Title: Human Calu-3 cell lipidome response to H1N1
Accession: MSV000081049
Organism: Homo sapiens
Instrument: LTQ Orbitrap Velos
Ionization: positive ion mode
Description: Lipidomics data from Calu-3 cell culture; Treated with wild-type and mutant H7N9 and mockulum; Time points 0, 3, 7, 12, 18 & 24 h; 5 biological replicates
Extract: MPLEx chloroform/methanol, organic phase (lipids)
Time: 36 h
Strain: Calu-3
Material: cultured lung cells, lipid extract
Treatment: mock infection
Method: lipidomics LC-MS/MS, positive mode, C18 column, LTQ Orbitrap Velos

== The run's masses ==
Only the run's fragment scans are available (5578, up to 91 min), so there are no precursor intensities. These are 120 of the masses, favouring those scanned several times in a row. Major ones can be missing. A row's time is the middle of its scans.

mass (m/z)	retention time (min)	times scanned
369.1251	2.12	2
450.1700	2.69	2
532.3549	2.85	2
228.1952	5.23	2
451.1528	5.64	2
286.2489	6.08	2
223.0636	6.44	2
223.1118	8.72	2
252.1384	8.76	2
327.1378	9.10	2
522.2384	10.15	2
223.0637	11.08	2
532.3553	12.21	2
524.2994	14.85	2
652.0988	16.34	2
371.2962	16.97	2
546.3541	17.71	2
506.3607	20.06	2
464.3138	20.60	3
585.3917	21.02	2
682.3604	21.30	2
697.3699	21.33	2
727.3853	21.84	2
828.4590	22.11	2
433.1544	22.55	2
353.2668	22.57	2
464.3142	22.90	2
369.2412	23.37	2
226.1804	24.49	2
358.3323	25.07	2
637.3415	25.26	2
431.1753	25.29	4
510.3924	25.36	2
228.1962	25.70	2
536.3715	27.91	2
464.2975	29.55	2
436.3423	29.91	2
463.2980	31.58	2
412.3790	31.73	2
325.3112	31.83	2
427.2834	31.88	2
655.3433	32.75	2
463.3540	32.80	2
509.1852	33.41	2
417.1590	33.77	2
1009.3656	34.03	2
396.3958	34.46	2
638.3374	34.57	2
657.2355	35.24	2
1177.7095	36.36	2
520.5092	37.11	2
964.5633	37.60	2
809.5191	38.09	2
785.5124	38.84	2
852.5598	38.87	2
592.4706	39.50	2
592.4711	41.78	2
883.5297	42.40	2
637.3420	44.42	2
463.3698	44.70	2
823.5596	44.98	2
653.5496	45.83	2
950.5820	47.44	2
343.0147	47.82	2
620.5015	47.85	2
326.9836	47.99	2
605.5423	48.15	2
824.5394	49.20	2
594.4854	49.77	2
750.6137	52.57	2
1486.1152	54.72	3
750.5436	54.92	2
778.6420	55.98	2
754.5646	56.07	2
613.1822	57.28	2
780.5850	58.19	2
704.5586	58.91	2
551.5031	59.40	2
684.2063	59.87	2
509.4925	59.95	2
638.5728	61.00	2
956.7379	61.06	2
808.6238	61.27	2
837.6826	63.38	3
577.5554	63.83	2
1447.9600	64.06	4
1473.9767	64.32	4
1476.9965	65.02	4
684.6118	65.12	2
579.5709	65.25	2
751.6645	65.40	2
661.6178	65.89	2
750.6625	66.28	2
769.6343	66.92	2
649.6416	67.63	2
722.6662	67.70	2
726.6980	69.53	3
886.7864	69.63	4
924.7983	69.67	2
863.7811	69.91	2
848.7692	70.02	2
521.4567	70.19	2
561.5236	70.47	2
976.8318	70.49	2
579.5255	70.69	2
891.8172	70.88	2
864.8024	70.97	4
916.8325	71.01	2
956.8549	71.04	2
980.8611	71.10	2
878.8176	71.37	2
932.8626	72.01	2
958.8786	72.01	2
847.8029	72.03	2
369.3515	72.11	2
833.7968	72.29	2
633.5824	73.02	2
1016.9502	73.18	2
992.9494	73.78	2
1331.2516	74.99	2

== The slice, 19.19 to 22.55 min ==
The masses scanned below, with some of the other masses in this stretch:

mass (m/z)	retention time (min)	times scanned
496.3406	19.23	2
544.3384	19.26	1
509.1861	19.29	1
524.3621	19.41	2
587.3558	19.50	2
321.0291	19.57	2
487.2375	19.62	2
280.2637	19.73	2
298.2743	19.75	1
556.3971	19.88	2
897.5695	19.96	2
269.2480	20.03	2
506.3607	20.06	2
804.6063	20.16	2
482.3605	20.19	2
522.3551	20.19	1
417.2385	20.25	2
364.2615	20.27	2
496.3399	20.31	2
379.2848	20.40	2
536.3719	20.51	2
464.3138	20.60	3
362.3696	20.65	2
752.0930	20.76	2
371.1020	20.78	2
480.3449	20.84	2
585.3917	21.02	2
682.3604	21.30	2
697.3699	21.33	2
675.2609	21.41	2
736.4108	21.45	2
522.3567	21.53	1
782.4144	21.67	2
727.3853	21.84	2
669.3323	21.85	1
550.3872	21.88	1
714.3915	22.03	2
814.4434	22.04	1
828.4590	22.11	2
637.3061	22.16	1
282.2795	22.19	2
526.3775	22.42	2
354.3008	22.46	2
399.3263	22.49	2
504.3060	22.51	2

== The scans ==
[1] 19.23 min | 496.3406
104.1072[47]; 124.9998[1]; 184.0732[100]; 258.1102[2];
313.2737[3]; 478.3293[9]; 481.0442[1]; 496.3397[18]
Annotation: [M+H]+ of LPC 16:0, C24H50NO7P (rule-based lipid annotation). The spectrum gives chain length, not branching or attachment site.
Peak formulas, by exact mass: 104.1072 = C5H14NO+; 184.0732 = C5H15NO4P+; 478.3293 = C24H49NO6P+ loss of H2O; 496.3397 = C24H51NO7P+ (precursor)

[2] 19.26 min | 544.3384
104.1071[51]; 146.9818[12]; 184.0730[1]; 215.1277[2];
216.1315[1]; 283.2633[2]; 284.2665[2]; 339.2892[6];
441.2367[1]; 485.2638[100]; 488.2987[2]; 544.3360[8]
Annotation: LPC 18:1, C26H52NO7P, [M+Na]+ (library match). Compound class: lysophosphatidylcholine.
Peak formulas, by exact mass: 104.1071 = C5H14NO+; 146.9818 = C2H5NaO4P+; 339.2892 = C21H39O3+; 441.2367 = C21H39NaO6P+; 485.2638 = C23H43NaO7P+ loss of C3H9N; 544.3360 = C26H52NNaO7P+ (precursor)

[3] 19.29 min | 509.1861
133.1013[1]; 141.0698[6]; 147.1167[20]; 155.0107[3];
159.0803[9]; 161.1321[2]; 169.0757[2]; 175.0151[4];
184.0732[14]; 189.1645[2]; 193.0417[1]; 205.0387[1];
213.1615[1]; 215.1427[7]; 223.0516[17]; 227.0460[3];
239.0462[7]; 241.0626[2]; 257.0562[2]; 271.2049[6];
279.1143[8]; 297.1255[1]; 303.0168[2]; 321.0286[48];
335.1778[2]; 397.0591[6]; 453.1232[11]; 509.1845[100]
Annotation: Mass differences fit C4H8 to 453.1232. Small ions: 147.1167 C11H15+, 141.0698 C11H9+. No confident formula. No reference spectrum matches.

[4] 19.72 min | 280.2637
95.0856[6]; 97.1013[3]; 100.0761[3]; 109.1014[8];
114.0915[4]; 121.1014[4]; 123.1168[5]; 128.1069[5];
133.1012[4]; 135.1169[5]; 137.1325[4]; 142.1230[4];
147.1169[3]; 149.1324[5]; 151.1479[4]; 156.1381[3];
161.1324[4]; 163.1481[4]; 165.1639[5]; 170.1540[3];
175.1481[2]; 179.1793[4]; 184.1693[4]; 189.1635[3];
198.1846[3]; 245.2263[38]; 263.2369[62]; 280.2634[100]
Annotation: The ion is C18H34NO+. (p = 1.00). Class: Fatty Acyls.
Peak formulas, by exact mass: 95.0856 = C7H11+; 97.1013 = C7H13+; 100.0761 = C5H10NO+; 109.1014 = C8H13+; 114.0915 = C6H12NO+; 121.1014 = C9H13+; 123.1168 = C9H15+; 128.1069 = C7H14NO+; 133.1012 = C10H13+; 135.1169 = C10H15+; 137.1325 = C10H17+; 142.1230 = C8H16NO+; 147.1169 = C11H15+; 149.1324 = C11H17+; 151.1479 = C11H19+; 156.1381 = C9H18NO+; 163.1481 = C12H19+; 165.1639 = C12H21+; 170.1540 = C10H20NO+; 179.1793 = C13H23+; 184.1693 = C11H22NO+ loss of C7H12; 198.1846 = C12H24NO+ loss of C6H10; 245.2263 = C18H29+ loss of H2O + NH3; 263.2369 = C18H31O+ loss of NH3; 280.2634 = C18H34NO+ (precursor)

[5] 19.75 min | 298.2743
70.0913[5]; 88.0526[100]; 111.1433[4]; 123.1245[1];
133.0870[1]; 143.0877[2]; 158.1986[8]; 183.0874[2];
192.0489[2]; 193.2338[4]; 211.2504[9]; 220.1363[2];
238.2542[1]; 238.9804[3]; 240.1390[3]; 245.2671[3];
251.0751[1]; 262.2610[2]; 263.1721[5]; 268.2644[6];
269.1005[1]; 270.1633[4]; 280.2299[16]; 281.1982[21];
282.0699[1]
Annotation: The ion is C18H36NO2+. (p = 0.96).
Peak formulas, by exact mass: 268.2644 = C17H34NO+ loss of CH2O

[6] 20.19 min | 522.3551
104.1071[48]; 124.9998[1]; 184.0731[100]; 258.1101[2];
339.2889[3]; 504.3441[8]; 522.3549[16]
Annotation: LPC 18:1, C26H52NO7P, [M+H]+; lysophosphatidylcholine by its class-specific fragments.
Peak formulas, by exact mass: 104.1071 = C5H14NO+; 184.0731 = C5H15NO4P+; 504.3441 = C26H51NO6P+ loss of H2O; 522.3549 = C26H53NO7P+ (precursor)

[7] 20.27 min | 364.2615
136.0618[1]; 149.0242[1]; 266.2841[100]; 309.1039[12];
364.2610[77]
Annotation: The ion is C18H39NO4P+. (p = 0.92).
Peak formulas, by exact mass: 266.2841 = C18H36N+ loss of H3PO4; 364.2610 = C18H39NO4P+ (precursor)

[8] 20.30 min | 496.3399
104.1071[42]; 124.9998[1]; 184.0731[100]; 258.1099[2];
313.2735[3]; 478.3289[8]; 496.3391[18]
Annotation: Fragments are those of a lysophosphatidylcholine. Mass fits LPC 16:0, C24H50NO7P, as [M+H]+.
Peak formulas, by exact mass: 104.1071 = C5H14NO+; 184.0731 = C5H15NO4P+; 478.3289 = C24H49NO6P+ loss of H2O; 496.3391 = C24H51NO7P+ (precursor)

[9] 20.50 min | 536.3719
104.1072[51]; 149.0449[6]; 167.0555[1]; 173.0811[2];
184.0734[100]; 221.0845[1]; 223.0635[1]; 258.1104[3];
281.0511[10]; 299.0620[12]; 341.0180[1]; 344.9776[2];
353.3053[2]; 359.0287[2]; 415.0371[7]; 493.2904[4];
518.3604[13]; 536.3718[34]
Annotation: Level 3: LPC 19:1 | C27H54NO7P | [M+H]+.
Peak formulas, by exact mass: 104.1072 = C5H14NO+; 184.0734 = C5H15NO4P+; 518.3604 = C27H53NO6P+ loss of H2O; 536.3718 = C27H55NO7P+ (precursor)

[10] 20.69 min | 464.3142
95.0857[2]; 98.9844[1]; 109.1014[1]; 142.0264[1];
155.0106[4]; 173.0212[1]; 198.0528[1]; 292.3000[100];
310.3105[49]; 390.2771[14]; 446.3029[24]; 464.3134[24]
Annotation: [M+H]+ of LPE O-18:2, C23H46NO6P. (p = 0.95).
Peak formulas, by exact mass: 155.0106 = C3H8O5P+; 292.3000 = C20H38N+; 310.3105 = C20H40NO+; 390.2771 = C20H41NO4P+ loss of C3H6O2; 446.3029 = C23H45NO5P+ loss of H2O; 464.3134 = C23H47NO6P+ (precursor)

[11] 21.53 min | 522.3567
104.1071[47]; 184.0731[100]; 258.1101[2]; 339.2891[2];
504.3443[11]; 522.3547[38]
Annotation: LPC 18:1, C26H52NO7P, [M+H]+; lysophosphatidylcholine by its class-specific fragments. The chain is known only by its carbons and double bonds.
Peak formulas, by exact mass: 104.1071 = C5H14NO+; 184.0731 = C5H15NO4P+; 504.3443 = C26H51NO6P+ loss of H2O; 522.3547 = C26H53NO7P+ (precursor)

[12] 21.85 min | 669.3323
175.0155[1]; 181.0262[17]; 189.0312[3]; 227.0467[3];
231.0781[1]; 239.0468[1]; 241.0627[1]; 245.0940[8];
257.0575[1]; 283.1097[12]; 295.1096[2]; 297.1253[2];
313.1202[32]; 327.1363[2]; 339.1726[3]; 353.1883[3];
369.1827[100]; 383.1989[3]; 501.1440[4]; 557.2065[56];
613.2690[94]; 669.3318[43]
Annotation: Mass differences fit C4H8 to 613.2690. Ranked ion formulas (unconfirmed): C41H46N2NaO5+, score 0.11. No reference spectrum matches.

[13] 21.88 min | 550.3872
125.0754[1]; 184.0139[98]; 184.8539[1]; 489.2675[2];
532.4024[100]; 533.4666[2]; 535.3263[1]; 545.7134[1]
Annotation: Ion formula probably C28H57NO7P+.

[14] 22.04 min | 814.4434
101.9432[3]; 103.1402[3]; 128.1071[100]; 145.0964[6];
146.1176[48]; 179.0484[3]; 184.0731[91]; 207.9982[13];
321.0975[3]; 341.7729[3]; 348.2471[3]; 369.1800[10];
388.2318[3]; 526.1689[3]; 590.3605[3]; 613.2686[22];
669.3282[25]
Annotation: Small ions: 146.1176 C7H16NO2+, 145.0964 C6H13N2O2+, 128.1071 C7H14NO+. No confident formula. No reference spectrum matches.

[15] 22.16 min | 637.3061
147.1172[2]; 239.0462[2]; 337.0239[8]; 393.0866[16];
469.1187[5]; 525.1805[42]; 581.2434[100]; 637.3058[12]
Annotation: Mass differences fit C4H8 to 581.2434. Ranked ion formulas (unconfirmed): C29H49O15+, score 0.73. If right, neutral C29H48O15, [M+H]+. If C29H49O15+: assigned ions: 581.2434 C25H41O15+, 525.1805 C21H33O15+, 469.1187 C17H25O15+, 393.0866 C11H21O15+. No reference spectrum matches.

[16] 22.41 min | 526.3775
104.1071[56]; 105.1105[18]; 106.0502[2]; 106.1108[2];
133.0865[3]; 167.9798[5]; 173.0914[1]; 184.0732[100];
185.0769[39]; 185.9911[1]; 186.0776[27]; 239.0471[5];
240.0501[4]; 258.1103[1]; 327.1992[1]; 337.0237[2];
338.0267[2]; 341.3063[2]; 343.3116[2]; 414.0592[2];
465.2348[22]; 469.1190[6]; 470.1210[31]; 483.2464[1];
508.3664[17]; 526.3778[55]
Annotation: The ion is C26H55NO7P+. (p = 0.91) Class: Glycerophospholipids. The selected precursor is its M+2 isotope peak.

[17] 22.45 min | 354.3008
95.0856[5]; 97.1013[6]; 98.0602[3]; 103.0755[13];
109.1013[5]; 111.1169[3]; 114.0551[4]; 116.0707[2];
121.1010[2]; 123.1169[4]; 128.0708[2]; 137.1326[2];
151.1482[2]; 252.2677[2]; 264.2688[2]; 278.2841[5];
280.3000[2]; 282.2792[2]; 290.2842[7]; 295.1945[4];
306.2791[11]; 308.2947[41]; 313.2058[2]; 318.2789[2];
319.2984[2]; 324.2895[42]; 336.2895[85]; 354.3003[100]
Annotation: The ion is C21H40NO3+. (p = 0.99).
Peak formulas, by exact mass: 95.0856 = C7H11+; 97.1013 = C7H13+; 103.0755 = C5H11O2+; 109.1013 = C8H13+; 114.0551 = C5H8NO2+; 123.1169 = C9H15+; 278.2841 = C19H36N+ loss of C2H4O3; 290.2842 = C20H36N+ loss of CH2O2 + H2O; 306.2791 = C20H36NO+ loss of CH4O2; 308.2947 = C20H38NO+ loss of CH2O2; 324.2895 = C20H38NO2+ loss of CH2O; 336.2895 = C21H38NO2+ loss of H2O; 354.3003 = C21H40NO3+ (precursor)

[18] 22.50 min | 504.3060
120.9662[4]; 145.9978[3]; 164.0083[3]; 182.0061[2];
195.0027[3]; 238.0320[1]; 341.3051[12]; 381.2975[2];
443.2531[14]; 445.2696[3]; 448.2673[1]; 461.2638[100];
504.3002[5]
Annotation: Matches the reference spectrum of LPE 18:0: C23H48NO7P, ion [M+Na]+. Belongs to lysophosphatidylethanolamine.
Peak formulas, by exact mass: 145.9978 = C2H6NNaO3P+; 164.0083 = C2H8NNaO4P+; 195.0027 = C3H9NaO6P+; 341.3051 = C21H41O3+; 381.2975 = C21H42NaO4+; 443.2531 = C21H41NaO6P+ loss of C2H7NO; 461.2638 = C21H43NaO7P+ loss of C2H5N

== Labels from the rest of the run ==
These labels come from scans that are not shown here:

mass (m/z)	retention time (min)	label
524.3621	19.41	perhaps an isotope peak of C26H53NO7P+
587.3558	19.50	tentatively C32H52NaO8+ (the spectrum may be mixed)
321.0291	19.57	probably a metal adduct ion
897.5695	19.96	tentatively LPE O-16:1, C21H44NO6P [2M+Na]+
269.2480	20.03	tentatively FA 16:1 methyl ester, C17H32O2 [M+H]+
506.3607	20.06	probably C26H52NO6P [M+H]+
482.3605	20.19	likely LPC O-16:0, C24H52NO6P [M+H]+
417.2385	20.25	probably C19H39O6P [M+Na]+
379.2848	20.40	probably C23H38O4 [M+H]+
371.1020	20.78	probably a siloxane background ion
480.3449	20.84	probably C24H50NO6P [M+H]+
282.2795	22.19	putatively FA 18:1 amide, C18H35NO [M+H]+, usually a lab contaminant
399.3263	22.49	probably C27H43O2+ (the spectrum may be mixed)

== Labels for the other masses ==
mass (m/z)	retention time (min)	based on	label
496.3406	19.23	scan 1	LPC 16:0, C24H50NO7P [M+H]+
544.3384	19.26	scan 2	putatively LPC 18:1, C26H52NO7P [M+Na]+
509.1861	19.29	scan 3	unassigned
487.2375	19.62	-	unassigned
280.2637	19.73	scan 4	C18H34NO+
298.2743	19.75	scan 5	C18H36NO2+
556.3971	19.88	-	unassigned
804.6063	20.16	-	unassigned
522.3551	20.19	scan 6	LPC 18:1, C26H52NO7P [M+H]+
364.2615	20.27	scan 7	C18H39NO4P+
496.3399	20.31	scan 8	LPC 16:0, C24H50NO7P [M+H]+
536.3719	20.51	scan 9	LPC 19:1, C27H54NO7P [M+H]+
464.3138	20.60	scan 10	LPE O-18:2, C23H46NO6P [M+H]+
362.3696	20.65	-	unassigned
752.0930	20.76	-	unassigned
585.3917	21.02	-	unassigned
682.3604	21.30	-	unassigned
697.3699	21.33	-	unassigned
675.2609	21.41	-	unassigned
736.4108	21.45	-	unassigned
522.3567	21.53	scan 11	LPC 18:1, C26H52NO7P [M+H]+
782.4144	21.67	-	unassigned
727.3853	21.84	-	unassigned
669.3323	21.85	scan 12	unassigned
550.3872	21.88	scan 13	tentatively C28H57NO7P+
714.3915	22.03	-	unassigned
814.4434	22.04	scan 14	unassigned
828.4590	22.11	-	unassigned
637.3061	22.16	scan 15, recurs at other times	unassigned (perhaps background, or a peak's tail)
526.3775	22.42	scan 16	perhaps an isotope peak of C26H55NO7P+
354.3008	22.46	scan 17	C21H40NO3+
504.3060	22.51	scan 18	putatively LPE 18:0, C23H48NO7P [M+Na]+